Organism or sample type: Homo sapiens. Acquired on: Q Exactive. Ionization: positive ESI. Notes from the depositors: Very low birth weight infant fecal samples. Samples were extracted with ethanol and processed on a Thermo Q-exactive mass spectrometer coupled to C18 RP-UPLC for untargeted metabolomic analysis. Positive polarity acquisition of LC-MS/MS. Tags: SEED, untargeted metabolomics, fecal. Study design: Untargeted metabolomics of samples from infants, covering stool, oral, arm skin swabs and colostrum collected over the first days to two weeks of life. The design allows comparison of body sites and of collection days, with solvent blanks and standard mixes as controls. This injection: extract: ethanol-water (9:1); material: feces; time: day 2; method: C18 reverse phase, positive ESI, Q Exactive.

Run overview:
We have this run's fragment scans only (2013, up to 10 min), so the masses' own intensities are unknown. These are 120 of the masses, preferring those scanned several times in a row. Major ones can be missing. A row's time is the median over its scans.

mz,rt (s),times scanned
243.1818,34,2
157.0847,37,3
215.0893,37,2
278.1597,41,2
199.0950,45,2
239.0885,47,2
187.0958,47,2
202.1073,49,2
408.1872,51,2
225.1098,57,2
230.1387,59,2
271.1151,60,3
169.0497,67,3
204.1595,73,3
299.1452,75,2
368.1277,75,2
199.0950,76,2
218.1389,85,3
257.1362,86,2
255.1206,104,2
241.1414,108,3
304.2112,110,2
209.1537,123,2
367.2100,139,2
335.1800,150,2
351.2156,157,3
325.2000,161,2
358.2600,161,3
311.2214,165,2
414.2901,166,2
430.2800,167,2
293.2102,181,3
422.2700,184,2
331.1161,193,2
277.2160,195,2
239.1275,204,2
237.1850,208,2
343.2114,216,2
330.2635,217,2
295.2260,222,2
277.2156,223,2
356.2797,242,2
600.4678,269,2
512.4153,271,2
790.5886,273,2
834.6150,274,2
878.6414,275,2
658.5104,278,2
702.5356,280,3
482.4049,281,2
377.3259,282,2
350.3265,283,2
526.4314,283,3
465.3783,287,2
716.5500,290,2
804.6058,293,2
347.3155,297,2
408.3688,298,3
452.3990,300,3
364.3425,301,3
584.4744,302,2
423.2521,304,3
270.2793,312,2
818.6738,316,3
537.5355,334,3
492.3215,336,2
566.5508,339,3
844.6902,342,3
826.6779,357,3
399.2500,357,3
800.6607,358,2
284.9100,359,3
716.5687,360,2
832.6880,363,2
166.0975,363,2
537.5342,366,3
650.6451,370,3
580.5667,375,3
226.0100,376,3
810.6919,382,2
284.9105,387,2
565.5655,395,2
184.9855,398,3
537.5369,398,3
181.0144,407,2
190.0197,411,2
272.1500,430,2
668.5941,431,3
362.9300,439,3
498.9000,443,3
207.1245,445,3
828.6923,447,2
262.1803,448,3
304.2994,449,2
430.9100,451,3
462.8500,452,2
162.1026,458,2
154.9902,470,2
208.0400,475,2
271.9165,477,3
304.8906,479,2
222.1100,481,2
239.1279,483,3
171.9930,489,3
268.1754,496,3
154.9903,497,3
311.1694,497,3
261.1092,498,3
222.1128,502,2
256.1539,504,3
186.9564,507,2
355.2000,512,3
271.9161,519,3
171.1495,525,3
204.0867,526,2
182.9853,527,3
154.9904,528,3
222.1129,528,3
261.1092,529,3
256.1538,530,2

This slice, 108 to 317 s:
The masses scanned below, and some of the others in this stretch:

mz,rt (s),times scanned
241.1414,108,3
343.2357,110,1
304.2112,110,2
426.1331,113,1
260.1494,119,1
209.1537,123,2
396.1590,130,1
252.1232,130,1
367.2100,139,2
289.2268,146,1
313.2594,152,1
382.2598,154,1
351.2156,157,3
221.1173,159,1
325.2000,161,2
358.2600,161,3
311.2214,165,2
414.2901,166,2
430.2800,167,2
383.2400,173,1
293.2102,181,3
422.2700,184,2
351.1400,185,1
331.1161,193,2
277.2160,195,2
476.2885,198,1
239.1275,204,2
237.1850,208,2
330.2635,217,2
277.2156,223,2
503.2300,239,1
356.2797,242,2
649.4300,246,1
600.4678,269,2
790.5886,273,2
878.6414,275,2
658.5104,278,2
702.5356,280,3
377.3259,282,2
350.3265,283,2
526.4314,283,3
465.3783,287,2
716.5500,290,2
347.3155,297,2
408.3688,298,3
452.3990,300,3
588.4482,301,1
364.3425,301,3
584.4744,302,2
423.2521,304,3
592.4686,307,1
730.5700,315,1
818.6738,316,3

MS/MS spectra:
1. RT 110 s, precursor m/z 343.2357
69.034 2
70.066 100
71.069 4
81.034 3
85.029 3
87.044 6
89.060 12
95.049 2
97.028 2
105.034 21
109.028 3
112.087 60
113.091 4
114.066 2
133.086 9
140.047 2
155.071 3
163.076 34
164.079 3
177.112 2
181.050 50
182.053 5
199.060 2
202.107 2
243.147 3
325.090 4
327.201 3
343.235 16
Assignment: Low-mass fragments fit 89.060 C4H9O2+, 87.044 C4H7O2+, 70.066 C4H8N+.

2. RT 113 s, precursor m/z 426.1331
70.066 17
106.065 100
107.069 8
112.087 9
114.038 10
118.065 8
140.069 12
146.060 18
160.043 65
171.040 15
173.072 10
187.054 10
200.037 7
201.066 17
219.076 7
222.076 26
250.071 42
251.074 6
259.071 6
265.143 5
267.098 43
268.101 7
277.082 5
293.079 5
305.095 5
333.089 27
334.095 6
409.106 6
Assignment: Fragments: 160.043 C6H10NO2S+, 106.065 C7H8N+. Ion C18H24N3O7S+, likely [M+H]+ of C18H23N3O7S; structure open. Likely class: Carboxylic acids and derivatives.
Structure candidates for C18H23N3O7S [M+H]+, most likely first: CC1(C)SC(C(NC(=O)C(N)c2ccccc2)C(=O)OCC(=O)O)NC1C(=O)O (in silico), p=0.22 | something else, p=0.78

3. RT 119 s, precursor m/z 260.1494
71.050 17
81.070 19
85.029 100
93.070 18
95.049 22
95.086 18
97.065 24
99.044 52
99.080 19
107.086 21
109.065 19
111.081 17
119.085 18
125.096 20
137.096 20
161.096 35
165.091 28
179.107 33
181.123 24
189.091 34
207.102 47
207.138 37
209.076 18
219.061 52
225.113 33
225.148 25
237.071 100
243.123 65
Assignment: Lipid: CAR 5:1;O (C12H21NO5, [M+H]+). The places of the oxygens and of any double bond are not determined.

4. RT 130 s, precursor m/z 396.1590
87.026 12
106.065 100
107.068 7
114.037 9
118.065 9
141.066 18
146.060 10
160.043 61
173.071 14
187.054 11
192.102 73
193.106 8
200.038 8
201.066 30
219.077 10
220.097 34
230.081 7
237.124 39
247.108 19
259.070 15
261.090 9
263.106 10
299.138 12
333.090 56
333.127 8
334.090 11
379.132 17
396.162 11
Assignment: Ion C18H26N3O5S+, likely [M+H]+ of C18H25N3O5S; structure open.
Structure candidates for C18H25N3O5S [M+H]+, most likely first: CCOC(=O)C(NC(=O)C(N)c1ccccc1)C1NC(C(=O)O)C(C)(C)S1 (in silico), p=0.22 | something else, p=0.78

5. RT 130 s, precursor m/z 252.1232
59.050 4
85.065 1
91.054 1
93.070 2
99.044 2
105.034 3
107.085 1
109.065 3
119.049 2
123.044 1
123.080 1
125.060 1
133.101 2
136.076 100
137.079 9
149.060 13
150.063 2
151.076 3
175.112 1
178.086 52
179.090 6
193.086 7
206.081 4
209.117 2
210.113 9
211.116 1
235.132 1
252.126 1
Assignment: [M+H]+ of C13H17NO4; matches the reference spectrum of CCOC(=O)C(Cc1ccc(O)cc1)NC(C)=O.

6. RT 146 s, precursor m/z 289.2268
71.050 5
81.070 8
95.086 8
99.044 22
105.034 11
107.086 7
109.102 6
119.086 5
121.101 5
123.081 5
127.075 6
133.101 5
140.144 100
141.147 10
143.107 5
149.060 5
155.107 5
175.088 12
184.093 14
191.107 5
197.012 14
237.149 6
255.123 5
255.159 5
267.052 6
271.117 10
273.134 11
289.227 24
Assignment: Tentatively Bupivacaine, CCCCN1CCCCC1C(=O)Nc1c(C)cccc1C (C18H28N2O, [M+H]+).
Structure candidates for C18H28N2O [M+H]+, most likely first: Bupivacaine, CCCCN1CCCCC1C(=O)Nc1c(C)cccc1C, p=0.58 | something else, p=0.42

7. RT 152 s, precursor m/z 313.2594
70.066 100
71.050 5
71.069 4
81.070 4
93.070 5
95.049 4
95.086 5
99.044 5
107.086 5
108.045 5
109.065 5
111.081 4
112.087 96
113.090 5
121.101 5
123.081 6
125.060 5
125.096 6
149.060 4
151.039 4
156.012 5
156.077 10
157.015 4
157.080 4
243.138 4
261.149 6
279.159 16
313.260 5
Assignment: Tentative formulas, best first: C16H33N4O2+, score 0.15. Low-mass fragments fit 95.086 C7H11+, 71.050 C4H7O+, 70.066 C4H8N+.

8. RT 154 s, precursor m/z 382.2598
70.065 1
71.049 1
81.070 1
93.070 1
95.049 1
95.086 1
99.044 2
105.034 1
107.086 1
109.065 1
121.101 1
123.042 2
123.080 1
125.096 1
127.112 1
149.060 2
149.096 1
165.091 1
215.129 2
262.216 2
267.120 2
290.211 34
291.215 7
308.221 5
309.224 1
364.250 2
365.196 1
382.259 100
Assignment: Tentative composition C21H36NO5+.

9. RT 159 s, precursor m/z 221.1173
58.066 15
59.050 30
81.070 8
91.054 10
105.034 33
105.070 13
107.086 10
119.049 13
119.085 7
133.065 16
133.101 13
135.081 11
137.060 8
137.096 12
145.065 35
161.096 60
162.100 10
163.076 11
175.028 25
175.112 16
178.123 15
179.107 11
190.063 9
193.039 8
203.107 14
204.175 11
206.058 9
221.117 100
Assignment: Composition C13H17O3+; not identified further.

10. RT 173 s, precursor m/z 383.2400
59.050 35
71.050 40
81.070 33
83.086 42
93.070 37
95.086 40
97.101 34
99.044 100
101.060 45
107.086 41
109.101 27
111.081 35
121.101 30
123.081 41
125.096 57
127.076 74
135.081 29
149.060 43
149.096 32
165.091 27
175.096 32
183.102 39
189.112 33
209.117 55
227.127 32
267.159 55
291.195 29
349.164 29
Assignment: Tentative composition C21H35O6+. A better scan would help confirm this.
Structure candidates for C21H36O7 [M+H-H2O]+, most likely first: Bonactin, CCC(O)CC1CCC(C(C)C(=O)OC(C)CC2CCC(C(C)C(=O)O)O2)O1, p=0.10 | something else, p=0.90

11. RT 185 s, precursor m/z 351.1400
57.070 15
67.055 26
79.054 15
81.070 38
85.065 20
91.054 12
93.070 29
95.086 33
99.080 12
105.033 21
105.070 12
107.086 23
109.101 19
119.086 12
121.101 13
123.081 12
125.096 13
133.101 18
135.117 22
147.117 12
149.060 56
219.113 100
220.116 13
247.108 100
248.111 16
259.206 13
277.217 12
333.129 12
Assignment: Losses from the precursor: H2O to 333.129. Low-mass fragments fit 107.086 C8H11+, 95.086 C7H11+, 93.070 C7H9+, 81.070 C6H9+, 67.055 C5H7+.

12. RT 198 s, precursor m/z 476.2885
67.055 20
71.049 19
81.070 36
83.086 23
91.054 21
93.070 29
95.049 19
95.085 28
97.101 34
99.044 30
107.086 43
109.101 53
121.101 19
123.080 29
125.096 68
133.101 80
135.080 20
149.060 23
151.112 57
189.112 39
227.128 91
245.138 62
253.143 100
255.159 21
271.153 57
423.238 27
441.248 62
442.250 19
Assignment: Ion C23H42NO9+, likely [M+NH4]+ of C23H38O9; structure open.

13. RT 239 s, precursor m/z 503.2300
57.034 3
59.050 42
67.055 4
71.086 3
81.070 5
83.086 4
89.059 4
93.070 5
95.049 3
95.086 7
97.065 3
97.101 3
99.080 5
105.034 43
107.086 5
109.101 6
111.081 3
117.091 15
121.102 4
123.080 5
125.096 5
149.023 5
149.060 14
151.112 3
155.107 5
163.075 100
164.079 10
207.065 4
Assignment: Tentative formulas, best first: C27H35O9+, score 0.11. Low-mass fragments fit 109.101 C8H13+, 95.086 C7H11+, 81.070 C6H9+, 59.050 C3H7O+.

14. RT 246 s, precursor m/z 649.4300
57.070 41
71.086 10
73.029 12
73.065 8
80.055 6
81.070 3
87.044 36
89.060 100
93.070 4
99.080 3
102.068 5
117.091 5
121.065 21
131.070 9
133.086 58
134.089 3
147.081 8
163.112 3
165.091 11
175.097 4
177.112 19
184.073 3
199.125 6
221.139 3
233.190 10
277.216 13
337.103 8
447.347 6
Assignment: Tentative formulas, best first: C37H61O9+, score 0.32. Low-mass fragments fit 89.060 C4H9O2+, 87.044 C4H7O2+, 73.029 C3H5O2+, 71.086 C5H11+, 57.070 C4H9+.

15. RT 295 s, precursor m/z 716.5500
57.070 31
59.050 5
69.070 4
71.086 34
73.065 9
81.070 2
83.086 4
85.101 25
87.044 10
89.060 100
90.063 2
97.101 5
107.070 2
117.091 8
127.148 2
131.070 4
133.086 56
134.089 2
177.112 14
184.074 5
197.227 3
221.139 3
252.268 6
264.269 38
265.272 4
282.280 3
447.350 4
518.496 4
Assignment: Composition C36H78NO12+; not identified further.

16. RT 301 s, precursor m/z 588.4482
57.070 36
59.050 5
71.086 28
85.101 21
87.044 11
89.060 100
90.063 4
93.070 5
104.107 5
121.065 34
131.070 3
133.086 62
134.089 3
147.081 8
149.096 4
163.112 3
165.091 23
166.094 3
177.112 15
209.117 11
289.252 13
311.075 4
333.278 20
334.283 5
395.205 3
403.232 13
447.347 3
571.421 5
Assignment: Composition C32H62NO8+; not identified further.

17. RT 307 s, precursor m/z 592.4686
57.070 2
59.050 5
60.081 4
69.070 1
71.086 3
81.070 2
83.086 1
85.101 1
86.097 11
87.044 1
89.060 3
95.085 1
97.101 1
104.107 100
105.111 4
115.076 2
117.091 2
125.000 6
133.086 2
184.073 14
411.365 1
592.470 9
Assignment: Assigned ions: 184.073 C5H15NO4P+, 104.107 C5H14NO+, 86.097 C5H12N+. Tentative: LPC O-24:1 (C32H66NO6P, [M+H]+).

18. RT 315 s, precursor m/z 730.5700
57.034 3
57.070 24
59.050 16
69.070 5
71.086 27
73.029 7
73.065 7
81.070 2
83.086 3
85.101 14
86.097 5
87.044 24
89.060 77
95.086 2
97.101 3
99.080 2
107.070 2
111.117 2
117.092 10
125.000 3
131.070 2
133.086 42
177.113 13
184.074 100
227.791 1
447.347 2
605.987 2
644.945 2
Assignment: Level 4: C41H81NO7P+.

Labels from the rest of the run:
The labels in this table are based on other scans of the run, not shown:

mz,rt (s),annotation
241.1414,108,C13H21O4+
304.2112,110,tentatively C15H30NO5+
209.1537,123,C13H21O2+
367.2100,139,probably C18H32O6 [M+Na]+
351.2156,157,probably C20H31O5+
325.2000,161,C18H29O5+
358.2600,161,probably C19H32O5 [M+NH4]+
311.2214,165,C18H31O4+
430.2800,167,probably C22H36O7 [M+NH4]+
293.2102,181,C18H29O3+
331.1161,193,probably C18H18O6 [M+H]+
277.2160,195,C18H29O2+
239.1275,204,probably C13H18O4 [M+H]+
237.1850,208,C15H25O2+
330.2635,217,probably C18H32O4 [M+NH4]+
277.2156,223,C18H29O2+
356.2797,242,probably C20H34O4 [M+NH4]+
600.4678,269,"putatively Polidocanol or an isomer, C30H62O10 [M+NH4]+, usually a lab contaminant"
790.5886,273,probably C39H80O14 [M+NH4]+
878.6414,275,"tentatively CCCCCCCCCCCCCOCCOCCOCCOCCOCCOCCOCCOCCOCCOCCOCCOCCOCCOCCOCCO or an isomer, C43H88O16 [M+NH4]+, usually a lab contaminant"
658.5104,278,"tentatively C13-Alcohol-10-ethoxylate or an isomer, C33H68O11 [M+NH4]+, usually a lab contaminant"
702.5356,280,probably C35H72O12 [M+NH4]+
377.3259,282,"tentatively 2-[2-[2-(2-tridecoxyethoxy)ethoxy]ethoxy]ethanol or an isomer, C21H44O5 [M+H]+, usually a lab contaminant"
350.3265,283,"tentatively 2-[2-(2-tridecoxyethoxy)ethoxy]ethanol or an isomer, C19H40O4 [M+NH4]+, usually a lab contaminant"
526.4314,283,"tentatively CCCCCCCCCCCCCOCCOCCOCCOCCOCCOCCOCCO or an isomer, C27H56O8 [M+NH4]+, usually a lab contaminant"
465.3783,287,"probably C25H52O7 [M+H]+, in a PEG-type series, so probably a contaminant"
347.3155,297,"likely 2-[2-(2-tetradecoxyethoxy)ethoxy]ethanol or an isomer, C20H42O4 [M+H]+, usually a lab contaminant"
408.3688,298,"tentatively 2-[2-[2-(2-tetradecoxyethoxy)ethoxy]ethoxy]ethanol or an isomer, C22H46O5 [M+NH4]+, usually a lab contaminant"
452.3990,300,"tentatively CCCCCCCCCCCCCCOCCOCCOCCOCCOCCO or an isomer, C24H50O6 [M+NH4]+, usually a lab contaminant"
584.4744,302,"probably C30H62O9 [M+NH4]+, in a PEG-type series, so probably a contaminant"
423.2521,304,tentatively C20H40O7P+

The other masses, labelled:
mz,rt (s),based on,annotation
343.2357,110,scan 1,unknown
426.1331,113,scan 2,probably C18H23N3O7S [M+H]+
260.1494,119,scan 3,"CAR 5:1;O, C12H21NO5 [M+H]+"
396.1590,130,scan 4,probably C18H25N3O5S [M+H]+
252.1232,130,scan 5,"putatively CCOC(=O)C(Cc1ccc(O)cc1)NC(C)=O, C13H17NO4 [M+H]+"
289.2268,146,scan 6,"tentatively Bupivacaine, C18H28N2O [M+H]+"
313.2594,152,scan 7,unknown
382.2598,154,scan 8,tentatively C21H36NO5+
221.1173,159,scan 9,C13H17O3+
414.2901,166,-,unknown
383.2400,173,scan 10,tentatively C21H35O6+
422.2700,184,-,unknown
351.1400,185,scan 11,unknown
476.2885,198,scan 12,probably C23H38O9 [M+NH4]+
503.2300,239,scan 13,unknown
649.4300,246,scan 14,unknown
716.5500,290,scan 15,"C36H78NO12+, in a PEG-type series, so probably a contaminant"
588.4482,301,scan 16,C32H62NO8+
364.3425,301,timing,"probably [M+NH4]+ of the molecule that gives 347.3155 (likely 2-[2-(2-tetradecoxyethoxy)ethoxy]ethanol or an isomer), usually a lab contaminant"
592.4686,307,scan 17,"tentatively LPC O-24:1 or an isomer, C32H66NO6P [M+H]+"
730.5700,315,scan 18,C41H81NO7P+
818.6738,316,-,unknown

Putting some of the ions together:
- At 297 s, 2 masses probably come from one molecule, likely 2-[2-(2-tetradecoxyethoxy)ethoxy]ethanol or an isomer (C20H42O4), usually a lab contaminant: 347.3155 [M+H]+ and 364.3425 [M+NH4]+.